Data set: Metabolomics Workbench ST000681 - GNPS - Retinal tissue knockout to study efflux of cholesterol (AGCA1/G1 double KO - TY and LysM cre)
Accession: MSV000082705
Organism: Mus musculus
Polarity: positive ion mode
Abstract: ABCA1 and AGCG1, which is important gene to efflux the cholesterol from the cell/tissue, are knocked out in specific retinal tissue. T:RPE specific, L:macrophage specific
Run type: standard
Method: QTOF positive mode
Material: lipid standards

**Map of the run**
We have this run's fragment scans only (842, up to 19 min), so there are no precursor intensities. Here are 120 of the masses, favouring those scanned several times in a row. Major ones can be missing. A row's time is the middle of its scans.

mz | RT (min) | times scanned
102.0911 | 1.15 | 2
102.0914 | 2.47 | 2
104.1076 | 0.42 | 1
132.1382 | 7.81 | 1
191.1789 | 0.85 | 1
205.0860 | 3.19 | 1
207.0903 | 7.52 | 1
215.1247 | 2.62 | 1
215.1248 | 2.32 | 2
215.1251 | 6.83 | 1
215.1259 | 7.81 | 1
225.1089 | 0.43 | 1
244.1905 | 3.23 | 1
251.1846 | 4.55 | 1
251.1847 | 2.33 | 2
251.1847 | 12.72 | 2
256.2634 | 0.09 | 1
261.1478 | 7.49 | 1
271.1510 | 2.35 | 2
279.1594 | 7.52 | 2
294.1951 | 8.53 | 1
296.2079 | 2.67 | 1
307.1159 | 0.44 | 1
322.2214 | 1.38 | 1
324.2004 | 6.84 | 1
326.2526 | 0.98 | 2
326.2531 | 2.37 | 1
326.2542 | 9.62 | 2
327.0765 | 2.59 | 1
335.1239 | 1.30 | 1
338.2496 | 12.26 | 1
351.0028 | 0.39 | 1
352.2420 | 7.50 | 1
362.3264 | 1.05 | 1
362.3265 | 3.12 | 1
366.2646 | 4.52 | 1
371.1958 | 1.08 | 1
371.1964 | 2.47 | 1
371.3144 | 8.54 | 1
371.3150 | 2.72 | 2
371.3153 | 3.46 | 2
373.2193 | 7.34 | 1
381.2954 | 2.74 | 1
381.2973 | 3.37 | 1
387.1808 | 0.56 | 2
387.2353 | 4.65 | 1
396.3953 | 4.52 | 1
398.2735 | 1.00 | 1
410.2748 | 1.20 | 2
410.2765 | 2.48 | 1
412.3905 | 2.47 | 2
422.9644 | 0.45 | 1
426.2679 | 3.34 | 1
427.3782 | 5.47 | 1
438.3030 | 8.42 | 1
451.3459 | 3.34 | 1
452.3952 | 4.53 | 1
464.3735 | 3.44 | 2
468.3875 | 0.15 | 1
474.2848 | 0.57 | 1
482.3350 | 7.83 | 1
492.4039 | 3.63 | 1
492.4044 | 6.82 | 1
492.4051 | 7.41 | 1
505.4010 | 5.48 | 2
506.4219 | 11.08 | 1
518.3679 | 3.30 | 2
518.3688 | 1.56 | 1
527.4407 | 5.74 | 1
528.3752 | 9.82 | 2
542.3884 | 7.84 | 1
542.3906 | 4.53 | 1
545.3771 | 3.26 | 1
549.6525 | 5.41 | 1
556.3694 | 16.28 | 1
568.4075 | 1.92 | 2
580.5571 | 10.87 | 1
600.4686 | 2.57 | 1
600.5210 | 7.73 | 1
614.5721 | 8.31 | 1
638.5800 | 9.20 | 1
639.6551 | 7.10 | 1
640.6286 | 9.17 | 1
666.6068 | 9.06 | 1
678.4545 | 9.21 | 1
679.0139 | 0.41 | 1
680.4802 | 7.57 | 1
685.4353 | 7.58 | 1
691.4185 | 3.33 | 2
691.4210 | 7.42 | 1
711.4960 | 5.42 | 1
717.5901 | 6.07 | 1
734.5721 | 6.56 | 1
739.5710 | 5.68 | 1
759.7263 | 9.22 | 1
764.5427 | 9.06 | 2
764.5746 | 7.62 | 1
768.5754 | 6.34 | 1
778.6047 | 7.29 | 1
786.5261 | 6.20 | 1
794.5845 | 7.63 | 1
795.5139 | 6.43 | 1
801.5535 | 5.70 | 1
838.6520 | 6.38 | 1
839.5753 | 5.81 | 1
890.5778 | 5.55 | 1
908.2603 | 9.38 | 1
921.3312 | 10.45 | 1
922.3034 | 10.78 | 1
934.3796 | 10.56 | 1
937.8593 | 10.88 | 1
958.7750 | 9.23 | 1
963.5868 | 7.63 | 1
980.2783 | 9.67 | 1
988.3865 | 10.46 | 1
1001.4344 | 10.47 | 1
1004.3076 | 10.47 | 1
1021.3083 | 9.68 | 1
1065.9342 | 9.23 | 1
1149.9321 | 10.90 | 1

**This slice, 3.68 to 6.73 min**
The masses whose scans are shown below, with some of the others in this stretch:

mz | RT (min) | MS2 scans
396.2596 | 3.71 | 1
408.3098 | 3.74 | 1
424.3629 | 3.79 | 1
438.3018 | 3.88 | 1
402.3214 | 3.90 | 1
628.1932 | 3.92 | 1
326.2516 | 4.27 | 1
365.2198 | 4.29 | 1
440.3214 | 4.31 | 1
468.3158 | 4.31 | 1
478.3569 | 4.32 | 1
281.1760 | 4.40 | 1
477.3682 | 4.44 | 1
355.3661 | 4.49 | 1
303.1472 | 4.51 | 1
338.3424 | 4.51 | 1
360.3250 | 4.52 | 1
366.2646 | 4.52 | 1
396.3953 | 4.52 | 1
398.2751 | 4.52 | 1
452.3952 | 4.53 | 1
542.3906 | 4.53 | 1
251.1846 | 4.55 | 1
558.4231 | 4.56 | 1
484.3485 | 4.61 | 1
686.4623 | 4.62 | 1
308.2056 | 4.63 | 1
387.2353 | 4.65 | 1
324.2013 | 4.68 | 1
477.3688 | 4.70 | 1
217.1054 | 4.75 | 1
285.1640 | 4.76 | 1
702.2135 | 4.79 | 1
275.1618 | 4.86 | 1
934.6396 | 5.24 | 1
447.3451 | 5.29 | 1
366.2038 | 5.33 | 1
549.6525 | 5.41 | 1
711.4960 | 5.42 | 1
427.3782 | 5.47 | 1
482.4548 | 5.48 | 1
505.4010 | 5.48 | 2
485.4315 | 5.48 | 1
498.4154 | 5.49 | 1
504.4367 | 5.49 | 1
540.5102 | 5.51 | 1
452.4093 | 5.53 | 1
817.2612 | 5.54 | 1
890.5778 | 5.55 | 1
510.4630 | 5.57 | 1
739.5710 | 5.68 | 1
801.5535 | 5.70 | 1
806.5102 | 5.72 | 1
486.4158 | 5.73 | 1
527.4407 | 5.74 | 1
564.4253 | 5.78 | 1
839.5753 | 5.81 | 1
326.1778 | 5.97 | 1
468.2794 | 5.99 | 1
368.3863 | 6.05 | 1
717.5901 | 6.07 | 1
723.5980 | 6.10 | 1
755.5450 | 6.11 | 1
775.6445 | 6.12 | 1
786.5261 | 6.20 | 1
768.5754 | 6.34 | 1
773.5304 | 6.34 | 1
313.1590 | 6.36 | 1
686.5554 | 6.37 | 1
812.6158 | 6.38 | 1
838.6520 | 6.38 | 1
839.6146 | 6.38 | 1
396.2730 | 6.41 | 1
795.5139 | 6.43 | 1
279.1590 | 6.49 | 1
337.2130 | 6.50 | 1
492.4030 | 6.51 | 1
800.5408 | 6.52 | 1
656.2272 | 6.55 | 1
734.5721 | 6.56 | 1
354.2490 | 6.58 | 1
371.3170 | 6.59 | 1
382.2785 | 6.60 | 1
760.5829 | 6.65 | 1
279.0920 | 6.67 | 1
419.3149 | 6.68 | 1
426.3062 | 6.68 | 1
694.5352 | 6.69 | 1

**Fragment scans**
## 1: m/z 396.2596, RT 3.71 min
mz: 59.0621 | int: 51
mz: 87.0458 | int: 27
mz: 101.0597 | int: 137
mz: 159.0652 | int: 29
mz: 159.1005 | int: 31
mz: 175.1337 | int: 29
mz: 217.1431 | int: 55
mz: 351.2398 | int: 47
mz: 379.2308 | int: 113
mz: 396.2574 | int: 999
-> Tentative formulas, best first: C18H38NO8+ 0.71. Assuming C18H38NO8+: assigned product ions: 379.2308 C18H35O8+, 217.1431 C11H21O4+, 159.1005 C8H15O3+, 159.0652 C7H11O4+, 101.0597 C5H9O2+.

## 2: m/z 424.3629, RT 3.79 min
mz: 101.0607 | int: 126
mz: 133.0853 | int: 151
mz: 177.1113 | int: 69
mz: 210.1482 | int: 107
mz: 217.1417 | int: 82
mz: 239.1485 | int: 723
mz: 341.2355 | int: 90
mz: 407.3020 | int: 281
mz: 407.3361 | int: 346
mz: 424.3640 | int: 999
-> Likely Laureth-5, CCCCCCCCCCCCOCCOCCOCCOCCOCCO or a close isomer (C22H46O6, [M+NH4]+). Likely class: Organooxygen compounds.
Assigned peaks:
  210.1482 = C12H20NO2+
  239.1485 = C10H23O6+
  407.3361 = C22H47O6+ loss of NH3
  424.3640 = C22H50NO6+ (precursor)

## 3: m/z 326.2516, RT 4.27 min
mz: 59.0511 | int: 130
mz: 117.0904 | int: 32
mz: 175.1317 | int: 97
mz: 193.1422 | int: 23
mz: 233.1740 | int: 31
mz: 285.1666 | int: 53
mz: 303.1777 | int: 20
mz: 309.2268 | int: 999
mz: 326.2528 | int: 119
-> Ion C15H36NO6+, likely [M+NH4]+ of C15H32O6; structure open.
Possible structures for C15H32O6 [M+NH4]+ (probability):
  0.18 OCCCOCCCOCCCOCCCOCCCO
  0.10 PPG (5), CC(O)COC(C)COC(C)COC(C)COC(C)CO
  0.07 CC(O)COCC(C)OC(C)COCC(C)OC(C)CO
  0.65 something else
Assigned peaks:
  175.1317 = C9H19O3+
  309.2268 = C15H33O6+ loss of NH3
  326.2528 = C15H36NO6+ (precursor)

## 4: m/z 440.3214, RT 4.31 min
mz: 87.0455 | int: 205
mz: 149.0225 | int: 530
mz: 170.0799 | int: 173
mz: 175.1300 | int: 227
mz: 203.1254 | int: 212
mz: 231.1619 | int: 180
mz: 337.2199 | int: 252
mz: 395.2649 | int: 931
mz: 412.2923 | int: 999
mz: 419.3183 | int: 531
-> Precursor loses C2H7N to 395.2649.

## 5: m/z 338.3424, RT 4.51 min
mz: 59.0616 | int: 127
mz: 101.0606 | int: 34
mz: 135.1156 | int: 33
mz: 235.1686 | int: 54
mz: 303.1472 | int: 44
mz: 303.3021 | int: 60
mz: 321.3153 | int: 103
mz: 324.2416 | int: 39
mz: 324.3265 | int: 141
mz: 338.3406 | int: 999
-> Ion C22H44NO+, likely [M+H]+ of C22H43NO; structure open.

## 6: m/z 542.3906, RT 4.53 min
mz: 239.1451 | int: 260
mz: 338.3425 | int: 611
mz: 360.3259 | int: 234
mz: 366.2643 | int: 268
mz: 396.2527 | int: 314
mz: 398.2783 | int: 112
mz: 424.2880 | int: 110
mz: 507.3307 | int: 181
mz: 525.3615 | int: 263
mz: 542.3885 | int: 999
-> Precursor loses NH3 to 525.3615.

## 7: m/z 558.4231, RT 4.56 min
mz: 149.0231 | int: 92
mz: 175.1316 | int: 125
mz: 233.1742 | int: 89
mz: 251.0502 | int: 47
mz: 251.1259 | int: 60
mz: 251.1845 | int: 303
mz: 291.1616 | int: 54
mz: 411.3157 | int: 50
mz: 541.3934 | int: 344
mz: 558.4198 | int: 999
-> No annotation.

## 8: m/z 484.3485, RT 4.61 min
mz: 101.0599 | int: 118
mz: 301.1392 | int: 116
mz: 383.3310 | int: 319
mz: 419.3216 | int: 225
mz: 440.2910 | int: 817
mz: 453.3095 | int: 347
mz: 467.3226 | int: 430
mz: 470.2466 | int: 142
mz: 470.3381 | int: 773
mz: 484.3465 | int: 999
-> Precursor loses NH3 to 467.3226. By mass alone: 101.0599 C5H9O2+.

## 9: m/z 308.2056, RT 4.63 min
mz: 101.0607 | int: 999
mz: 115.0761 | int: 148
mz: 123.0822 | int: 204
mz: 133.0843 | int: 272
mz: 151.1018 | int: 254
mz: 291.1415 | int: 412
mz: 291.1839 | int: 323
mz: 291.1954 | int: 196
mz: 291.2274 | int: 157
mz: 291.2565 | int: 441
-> By mass alone: 115.0761 C6H11O2+.

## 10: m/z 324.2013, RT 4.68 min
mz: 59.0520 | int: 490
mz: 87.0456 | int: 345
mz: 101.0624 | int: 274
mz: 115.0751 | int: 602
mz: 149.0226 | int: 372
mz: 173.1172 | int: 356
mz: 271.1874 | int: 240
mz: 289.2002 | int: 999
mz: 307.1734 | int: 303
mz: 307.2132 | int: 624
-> Tentative composition C14H30NO7+. The call may need more than this one scan.

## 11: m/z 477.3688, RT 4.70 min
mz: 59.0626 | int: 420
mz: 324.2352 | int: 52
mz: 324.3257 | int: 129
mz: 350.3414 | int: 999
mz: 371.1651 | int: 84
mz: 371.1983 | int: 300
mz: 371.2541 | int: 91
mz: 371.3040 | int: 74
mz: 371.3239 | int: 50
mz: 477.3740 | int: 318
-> Tentative composition C28H49N2O4+.
Assigned peaks:
  324.3257 = C21H42NO+
  350.3414 = C23H44NO+
  371.3040 = C24H39N2O+

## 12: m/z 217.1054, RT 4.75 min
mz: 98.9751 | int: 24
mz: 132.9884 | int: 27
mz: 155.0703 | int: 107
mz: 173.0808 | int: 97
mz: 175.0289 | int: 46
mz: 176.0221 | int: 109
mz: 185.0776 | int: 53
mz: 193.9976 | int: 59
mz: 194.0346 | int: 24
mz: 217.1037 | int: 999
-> By mass alone: 155.0703 C8H11O3+.

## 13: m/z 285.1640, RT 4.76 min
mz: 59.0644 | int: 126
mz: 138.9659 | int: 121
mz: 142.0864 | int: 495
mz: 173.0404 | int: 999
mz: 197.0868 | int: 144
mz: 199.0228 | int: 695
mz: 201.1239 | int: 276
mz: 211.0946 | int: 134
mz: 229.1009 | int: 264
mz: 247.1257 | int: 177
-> Precursor loses C4H8 to 229.1009. By mass alone: 142.0864 C7H12NO2+.

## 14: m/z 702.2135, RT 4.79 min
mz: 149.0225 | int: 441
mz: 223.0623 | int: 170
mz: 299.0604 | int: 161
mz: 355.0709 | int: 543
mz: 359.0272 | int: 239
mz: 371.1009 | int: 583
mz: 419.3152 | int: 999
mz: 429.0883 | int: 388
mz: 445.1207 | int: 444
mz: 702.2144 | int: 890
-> Reads as siloxane background ion.

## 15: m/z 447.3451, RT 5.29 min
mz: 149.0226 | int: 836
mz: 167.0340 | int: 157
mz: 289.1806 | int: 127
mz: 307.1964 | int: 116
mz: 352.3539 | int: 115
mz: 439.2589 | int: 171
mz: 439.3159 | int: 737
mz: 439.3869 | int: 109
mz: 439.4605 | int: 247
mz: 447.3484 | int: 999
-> Tentative composition C28H47O4+.

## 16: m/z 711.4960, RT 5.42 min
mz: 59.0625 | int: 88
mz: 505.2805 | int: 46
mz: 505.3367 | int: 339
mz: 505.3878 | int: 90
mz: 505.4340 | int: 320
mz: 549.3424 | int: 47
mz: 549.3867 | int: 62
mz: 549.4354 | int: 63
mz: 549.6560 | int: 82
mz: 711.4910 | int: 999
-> Tentative composition C42H67N2O7+. This ion alone may not settle the call.
Assigned peaks:
  505.3367 = C29H47NO6+•
  505.3878 = C31H53O5+
  505.4340 = C31H57N2O3+
  549.3424 = C34H47NO5+•
  549.3867 = C31H53N2O6+
  711.4910 = C42H67N2O7+ (precursor)

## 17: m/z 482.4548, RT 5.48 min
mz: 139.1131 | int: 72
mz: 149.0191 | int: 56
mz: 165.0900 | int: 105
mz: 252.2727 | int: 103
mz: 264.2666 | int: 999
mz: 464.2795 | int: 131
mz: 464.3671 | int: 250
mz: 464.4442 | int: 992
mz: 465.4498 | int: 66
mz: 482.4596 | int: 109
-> Tentative composition C30H60NO3+. This scan alone may not settle the call.

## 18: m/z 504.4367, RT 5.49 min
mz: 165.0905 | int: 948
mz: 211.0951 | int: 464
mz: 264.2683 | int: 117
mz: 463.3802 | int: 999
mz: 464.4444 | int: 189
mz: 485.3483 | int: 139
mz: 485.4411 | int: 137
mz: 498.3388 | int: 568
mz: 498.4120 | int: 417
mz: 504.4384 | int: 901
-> Tentative composition C30H59NNaO3+. This ion alone may not settle the call.

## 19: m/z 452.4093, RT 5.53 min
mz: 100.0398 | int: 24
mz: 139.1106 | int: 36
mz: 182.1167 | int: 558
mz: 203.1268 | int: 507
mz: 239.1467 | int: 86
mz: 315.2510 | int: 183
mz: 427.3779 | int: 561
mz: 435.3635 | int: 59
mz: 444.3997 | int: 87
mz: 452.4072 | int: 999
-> Tentative composition C28H54NO3+. This scan alone may not settle the call.

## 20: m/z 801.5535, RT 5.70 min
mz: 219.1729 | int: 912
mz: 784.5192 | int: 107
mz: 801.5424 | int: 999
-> Tentatively Irganox 3114, CC(C)(C)c1cc(Cn2c(=O)n(Cc3cc(C(C)(C)C)c(O)c(C(C)(C)C)c3)c(=O)n(Cc3cc(C(C)(C)C)c(O)c(C(C)(C)C)c3)c2=O)cc(C(C)(C)C)c1O (C48H69N3O6, [M+NH4]+). Likely class: Benzene and substituted derivatives.
Possible structures for C48H69N3O6 [M+NH4]+ (probability):
  0.65 Irganox 3114, CC(C)(C)c1cc(Cn2c(=O)n(Cc3cc(C(C)(C)C)c(O)c(C(C)(C)C)c3)c(=O)n(Cc3cc(C(C)(C)C)c(O)c(C(C)(C)C)c3)c2=O)cc(C(C)(C)C)c1O
  0.35 something else

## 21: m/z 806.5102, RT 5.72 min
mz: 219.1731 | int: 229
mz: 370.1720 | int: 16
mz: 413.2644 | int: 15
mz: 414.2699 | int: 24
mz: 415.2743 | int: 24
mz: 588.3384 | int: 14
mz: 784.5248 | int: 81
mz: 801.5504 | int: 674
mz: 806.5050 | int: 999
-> Comes out with scan 20, and the two masses fit one molecule, C48H69N3O6, as [M+NH4]+ there and [M+Na]+ here. That would make the ion C48H69N3NaO6+.

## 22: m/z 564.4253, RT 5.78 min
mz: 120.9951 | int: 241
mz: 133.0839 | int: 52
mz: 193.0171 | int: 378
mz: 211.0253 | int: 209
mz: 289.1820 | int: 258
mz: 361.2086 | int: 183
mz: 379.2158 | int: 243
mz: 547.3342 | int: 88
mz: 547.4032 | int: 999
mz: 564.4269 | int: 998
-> [M+NH4]+ of C30H58O6S; a weak lead is Propanoic acid, 3,3'-sulfonylbis-, didodecyl ester, CCCCCCCCCCCCOC(=O)CCS(=O)(=O)CCC(=O)OCCCCCCCCCCCC or something close to it.
Assigned peaks:
  120.9951 = C3H5O3S+
  193.0171 = C6H9O5S+
  289.1820 = C15H29O3S+
  379.2158 = C18H35O6S+
  547.4032 = C30H59O6S+ loss of NH3
  564.4269 = C30H62NO6S+ (precursor)

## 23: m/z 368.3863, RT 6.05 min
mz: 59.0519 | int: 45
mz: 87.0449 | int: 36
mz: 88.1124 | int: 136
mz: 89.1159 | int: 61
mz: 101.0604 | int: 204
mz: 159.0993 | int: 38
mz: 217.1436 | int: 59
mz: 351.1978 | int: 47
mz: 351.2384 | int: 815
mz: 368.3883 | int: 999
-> By mass alone: 101.0604 C5H9O2+, 88.1124 C5H14N+.

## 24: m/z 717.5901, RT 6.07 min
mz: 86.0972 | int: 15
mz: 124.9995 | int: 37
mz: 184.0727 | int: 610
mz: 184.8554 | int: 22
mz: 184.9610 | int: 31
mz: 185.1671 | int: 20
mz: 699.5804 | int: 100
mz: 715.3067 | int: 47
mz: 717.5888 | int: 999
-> sphingomyelin; SM 35:1;O2; C40H81N2O6P; [M+H]+. Only the total of carbons and double bonds is known.
Assigned peaks:
  124.9995 = C2H6O4P+
  184.0727 = C5H15NO4P+
  699.5804 = C40H80N2O5P+ loss of H2O
  717.5888 = C40H82N2O6P+ (precursor)

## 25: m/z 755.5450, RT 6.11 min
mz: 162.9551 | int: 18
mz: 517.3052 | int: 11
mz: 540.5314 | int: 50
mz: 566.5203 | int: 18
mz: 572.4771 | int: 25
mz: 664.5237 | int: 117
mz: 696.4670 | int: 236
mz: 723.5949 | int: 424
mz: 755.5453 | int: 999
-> Elutes with scan 24, and together they fit one molecule, C40H81N2O6P, as [M+H]+ there and [M+K]+ here. So this ion is probably C40H81KN2O6P+.

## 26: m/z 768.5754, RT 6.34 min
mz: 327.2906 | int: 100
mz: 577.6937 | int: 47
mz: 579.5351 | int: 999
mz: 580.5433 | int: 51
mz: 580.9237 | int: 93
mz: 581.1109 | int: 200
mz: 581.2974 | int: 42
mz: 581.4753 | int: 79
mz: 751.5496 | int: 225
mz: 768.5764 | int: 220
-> Lipid: PG 34:0 (C40H79O10P, [M+NH4]+).
Assigned peaks:
  327.2906 = C20H39O3+
  579.5351 = C37H71O4+
  751.5496 = C40H80O10P+ loss of NH3
  768.5764 = C40H83NO10P+ (precursor)

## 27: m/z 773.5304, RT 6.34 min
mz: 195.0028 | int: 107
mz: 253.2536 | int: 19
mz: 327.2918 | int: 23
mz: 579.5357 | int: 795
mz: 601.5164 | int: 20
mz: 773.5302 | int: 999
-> Comes out with scan 26, and the two masses fit one molecule, C40H79O10P, as [M+NH4]+ there and [M+Na]+ here. The ion is then C40H79NaO10P+.
Assigned peaks:
  195.0028 = C3H9NaO6P+
  579.5357 = C37H71O4+
  773.5302 = C40H79NaO10P+ (precursor)

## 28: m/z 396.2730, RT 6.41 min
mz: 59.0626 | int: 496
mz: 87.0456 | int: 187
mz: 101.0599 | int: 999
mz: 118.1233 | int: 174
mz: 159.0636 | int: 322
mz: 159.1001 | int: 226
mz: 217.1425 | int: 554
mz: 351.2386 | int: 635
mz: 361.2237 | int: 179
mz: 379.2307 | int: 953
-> By mass alone: 118.1233 C6H16NO+, 101.0599 C5H9O2+.

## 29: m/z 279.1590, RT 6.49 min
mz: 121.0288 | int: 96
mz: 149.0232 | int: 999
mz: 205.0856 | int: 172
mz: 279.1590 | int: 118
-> Ion C16H23O4+, likely [M+H]+ of C16H22O4; structure open. Likely class: Benzene and substituted derivatives.
Assigned peaks:
  121.0288 = C7H5O2+
  149.0232 = C8H5O3+
  205.0856 = C12H13O3+ loss of C4H10O
  279.1590 = C16H23O4+ (precursor)

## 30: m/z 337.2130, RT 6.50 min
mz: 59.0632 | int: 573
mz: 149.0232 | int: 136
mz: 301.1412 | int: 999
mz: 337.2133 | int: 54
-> Reads as metal adduct ion.

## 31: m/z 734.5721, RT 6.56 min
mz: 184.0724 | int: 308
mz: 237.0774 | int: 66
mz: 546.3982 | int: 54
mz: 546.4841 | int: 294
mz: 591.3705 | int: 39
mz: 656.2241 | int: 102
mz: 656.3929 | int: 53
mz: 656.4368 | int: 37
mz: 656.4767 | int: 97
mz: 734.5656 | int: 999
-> PC 32:0, C40H80NO8P, [M+H]+; phosphatidylcholine by its class-specific fragments. Sum composition; the individual chains are not resolved.
Assigned peaks:
  184.0724 = C5H15NO4P+
  656.4767 = C37H69O7P+•
  734.5656 = C40H81NO8P+ (precursor)

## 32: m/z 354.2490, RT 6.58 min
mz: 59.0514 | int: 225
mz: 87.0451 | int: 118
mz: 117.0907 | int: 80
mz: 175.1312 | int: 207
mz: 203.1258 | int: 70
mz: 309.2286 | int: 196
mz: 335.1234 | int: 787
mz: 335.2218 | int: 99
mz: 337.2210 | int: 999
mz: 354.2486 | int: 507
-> Tentative composition C16H36NO7+. The call may need more than this one scan.

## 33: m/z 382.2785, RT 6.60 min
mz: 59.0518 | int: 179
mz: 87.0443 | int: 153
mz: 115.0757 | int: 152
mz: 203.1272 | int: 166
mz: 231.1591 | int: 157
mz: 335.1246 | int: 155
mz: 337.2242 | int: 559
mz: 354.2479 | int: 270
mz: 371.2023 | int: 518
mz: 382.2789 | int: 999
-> Precursor loses C2H4 to 354.2479. By mass alone: 115.0757 C6H11O2+, 87.0443 C4H7O2+.

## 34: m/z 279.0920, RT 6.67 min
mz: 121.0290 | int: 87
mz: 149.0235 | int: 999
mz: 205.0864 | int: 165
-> Tentative formulas, best first: C10H20N2O3PS+ 0.27.

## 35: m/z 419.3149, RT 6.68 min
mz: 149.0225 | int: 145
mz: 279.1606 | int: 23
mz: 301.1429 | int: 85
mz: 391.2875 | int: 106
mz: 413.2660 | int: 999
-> Tentative composition C26H43O4+. The call may need more than this one scan. Some main peaks are unassigned, so the spectrum may be mixed.

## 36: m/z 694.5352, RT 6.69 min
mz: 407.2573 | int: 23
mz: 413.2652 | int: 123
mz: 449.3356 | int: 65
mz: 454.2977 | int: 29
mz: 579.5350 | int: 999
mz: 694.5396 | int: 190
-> Tentative composition C37H77NO8P+. This scan alone may not settle the call.

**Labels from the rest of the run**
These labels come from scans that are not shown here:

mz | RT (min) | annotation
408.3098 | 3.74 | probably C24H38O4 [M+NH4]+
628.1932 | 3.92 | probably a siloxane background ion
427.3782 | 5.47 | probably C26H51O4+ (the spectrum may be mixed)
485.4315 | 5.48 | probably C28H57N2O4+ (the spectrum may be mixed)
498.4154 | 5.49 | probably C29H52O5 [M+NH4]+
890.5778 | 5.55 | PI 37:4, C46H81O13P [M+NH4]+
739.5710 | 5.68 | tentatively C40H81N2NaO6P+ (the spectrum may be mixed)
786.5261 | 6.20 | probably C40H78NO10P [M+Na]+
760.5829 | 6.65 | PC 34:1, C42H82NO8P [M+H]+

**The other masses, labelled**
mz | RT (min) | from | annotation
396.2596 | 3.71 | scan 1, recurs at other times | unknown (perhaps background, or a peak's tail)
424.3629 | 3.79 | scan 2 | likely Laureth-5 or an isomer, C22H46O6 [M+NH4]+, usually a lab contaminant
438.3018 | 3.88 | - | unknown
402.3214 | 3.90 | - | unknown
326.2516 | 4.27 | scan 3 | probably C15H32O6 [M+NH4]+
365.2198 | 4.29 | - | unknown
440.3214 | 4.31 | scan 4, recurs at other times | unknown (perhaps background, or a peak's tail)
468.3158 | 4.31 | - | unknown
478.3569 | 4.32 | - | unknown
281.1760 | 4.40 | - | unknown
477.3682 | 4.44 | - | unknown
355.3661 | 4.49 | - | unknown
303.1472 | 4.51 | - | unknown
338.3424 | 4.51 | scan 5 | probably C22H43NO [M+H]+
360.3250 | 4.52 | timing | probably [M+Na]+ of the molecule that gives 338.3424 (C22H43NO)
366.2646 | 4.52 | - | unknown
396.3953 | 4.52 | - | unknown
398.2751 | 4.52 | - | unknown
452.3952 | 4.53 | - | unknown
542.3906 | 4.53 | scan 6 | unknown
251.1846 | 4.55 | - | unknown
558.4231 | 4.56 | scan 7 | unknown
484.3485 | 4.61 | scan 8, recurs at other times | unknown (perhaps background, or a peak's tail)
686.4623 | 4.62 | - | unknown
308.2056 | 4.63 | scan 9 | unknown
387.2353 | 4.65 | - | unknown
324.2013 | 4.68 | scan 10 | tentatively C14H30NO7+
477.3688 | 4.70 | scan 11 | tentatively C28H49N2O4+
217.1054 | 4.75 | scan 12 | unknown
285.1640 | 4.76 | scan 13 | unknown
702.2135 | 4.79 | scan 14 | probably a siloxane background ion
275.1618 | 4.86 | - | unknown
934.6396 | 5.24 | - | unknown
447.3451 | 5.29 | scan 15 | tentatively C28H47O4+
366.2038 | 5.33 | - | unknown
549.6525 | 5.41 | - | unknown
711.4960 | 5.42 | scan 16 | tentatively C42H67N2O7+
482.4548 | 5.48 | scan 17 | tentatively C30H60NO3+
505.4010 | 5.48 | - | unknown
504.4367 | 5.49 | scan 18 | tentatively C30H59NNaO3+
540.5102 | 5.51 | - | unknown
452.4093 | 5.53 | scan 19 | tentatively C28H54NO3+
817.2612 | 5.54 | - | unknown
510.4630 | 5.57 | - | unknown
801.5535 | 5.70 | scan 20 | tentatively Irganox 3114, C48H69N3O6 [M+NH4]+, usually a lab contaminant
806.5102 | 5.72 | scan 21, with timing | probably [M+Na]+ of the molecule that gives 801.5535 (tentatively Irganox 3114), usually a lab contaminant
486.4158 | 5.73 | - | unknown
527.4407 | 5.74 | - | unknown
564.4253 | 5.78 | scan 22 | tentatively Propanoic acid, 3,3'-sulfonylbis-, didodecyl ester or an isomer, C30H58O6S [M+NH4]+, usually a lab contaminant
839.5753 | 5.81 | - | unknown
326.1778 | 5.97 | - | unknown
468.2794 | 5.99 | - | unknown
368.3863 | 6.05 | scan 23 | unknown
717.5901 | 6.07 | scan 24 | SM 35:1;O2, C40H81N2O6P [M+H]+
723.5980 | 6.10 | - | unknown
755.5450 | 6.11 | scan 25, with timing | probably [M+K]+ of the molecule that gives 717.5901 (SM 35:1;O2)
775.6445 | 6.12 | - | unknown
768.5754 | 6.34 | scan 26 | PG 34:0 or its isomer BMP, C40H79O10P [M+NH4]+
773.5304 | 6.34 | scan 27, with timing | probably [M+Na]+ of the molecule that gives 768.5754 (PG 34:0 or its isomer BMP)
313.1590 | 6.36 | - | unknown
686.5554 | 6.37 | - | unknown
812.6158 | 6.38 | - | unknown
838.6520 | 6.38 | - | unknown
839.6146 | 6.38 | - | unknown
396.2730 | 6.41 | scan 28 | unknown
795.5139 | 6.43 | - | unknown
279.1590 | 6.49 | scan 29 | probably C16H22O4 [M+H]+
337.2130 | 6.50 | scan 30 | probably a metal adduct ion
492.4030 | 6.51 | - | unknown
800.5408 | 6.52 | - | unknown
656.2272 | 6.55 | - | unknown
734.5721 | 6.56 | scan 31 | PC 32:0, C40H80NO8P [M+H]+
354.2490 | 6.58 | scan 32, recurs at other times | tentatively C16H36NO7+ (perhaps background, or a peak's tail)
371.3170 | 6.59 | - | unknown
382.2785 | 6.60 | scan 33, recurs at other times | unknown (perhaps background, or a peak's tail)
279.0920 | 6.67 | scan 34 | unknown
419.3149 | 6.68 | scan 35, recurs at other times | tentatively C26H43O4+ (the spectrum may be mixed) (perhaps background, or a peak's tail)
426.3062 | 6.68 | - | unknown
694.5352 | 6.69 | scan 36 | tentatively C37H77NO8P+

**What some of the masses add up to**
- At 4.51 min, 2 masses probably come from one molecule, C22H43NO: 338.3424 [M+H]+ and 360.3250 [M+Na]+.
- At 5.70 min, 2 masses probably come from one molecule, tentatively Irganox 3114 (C48H69N3O6), usually a lab contaminant: 801.5535 [M+NH4]+ and 806.5102 [M+Na]+.
- At 6.07 min, 2 masses probably come from one molecule, SM 35:1;O2 (C40H81N2O6P): 717.5901 [M+H]+ and 755.5450 [M+K]+.
- At 6.34 min, 2 masses probably come from one molecule, PG 34:0 or its isomer BMP (C40H79O10P): 768.5754 [M+NH4]+ and 773.5304 [M+Na]+.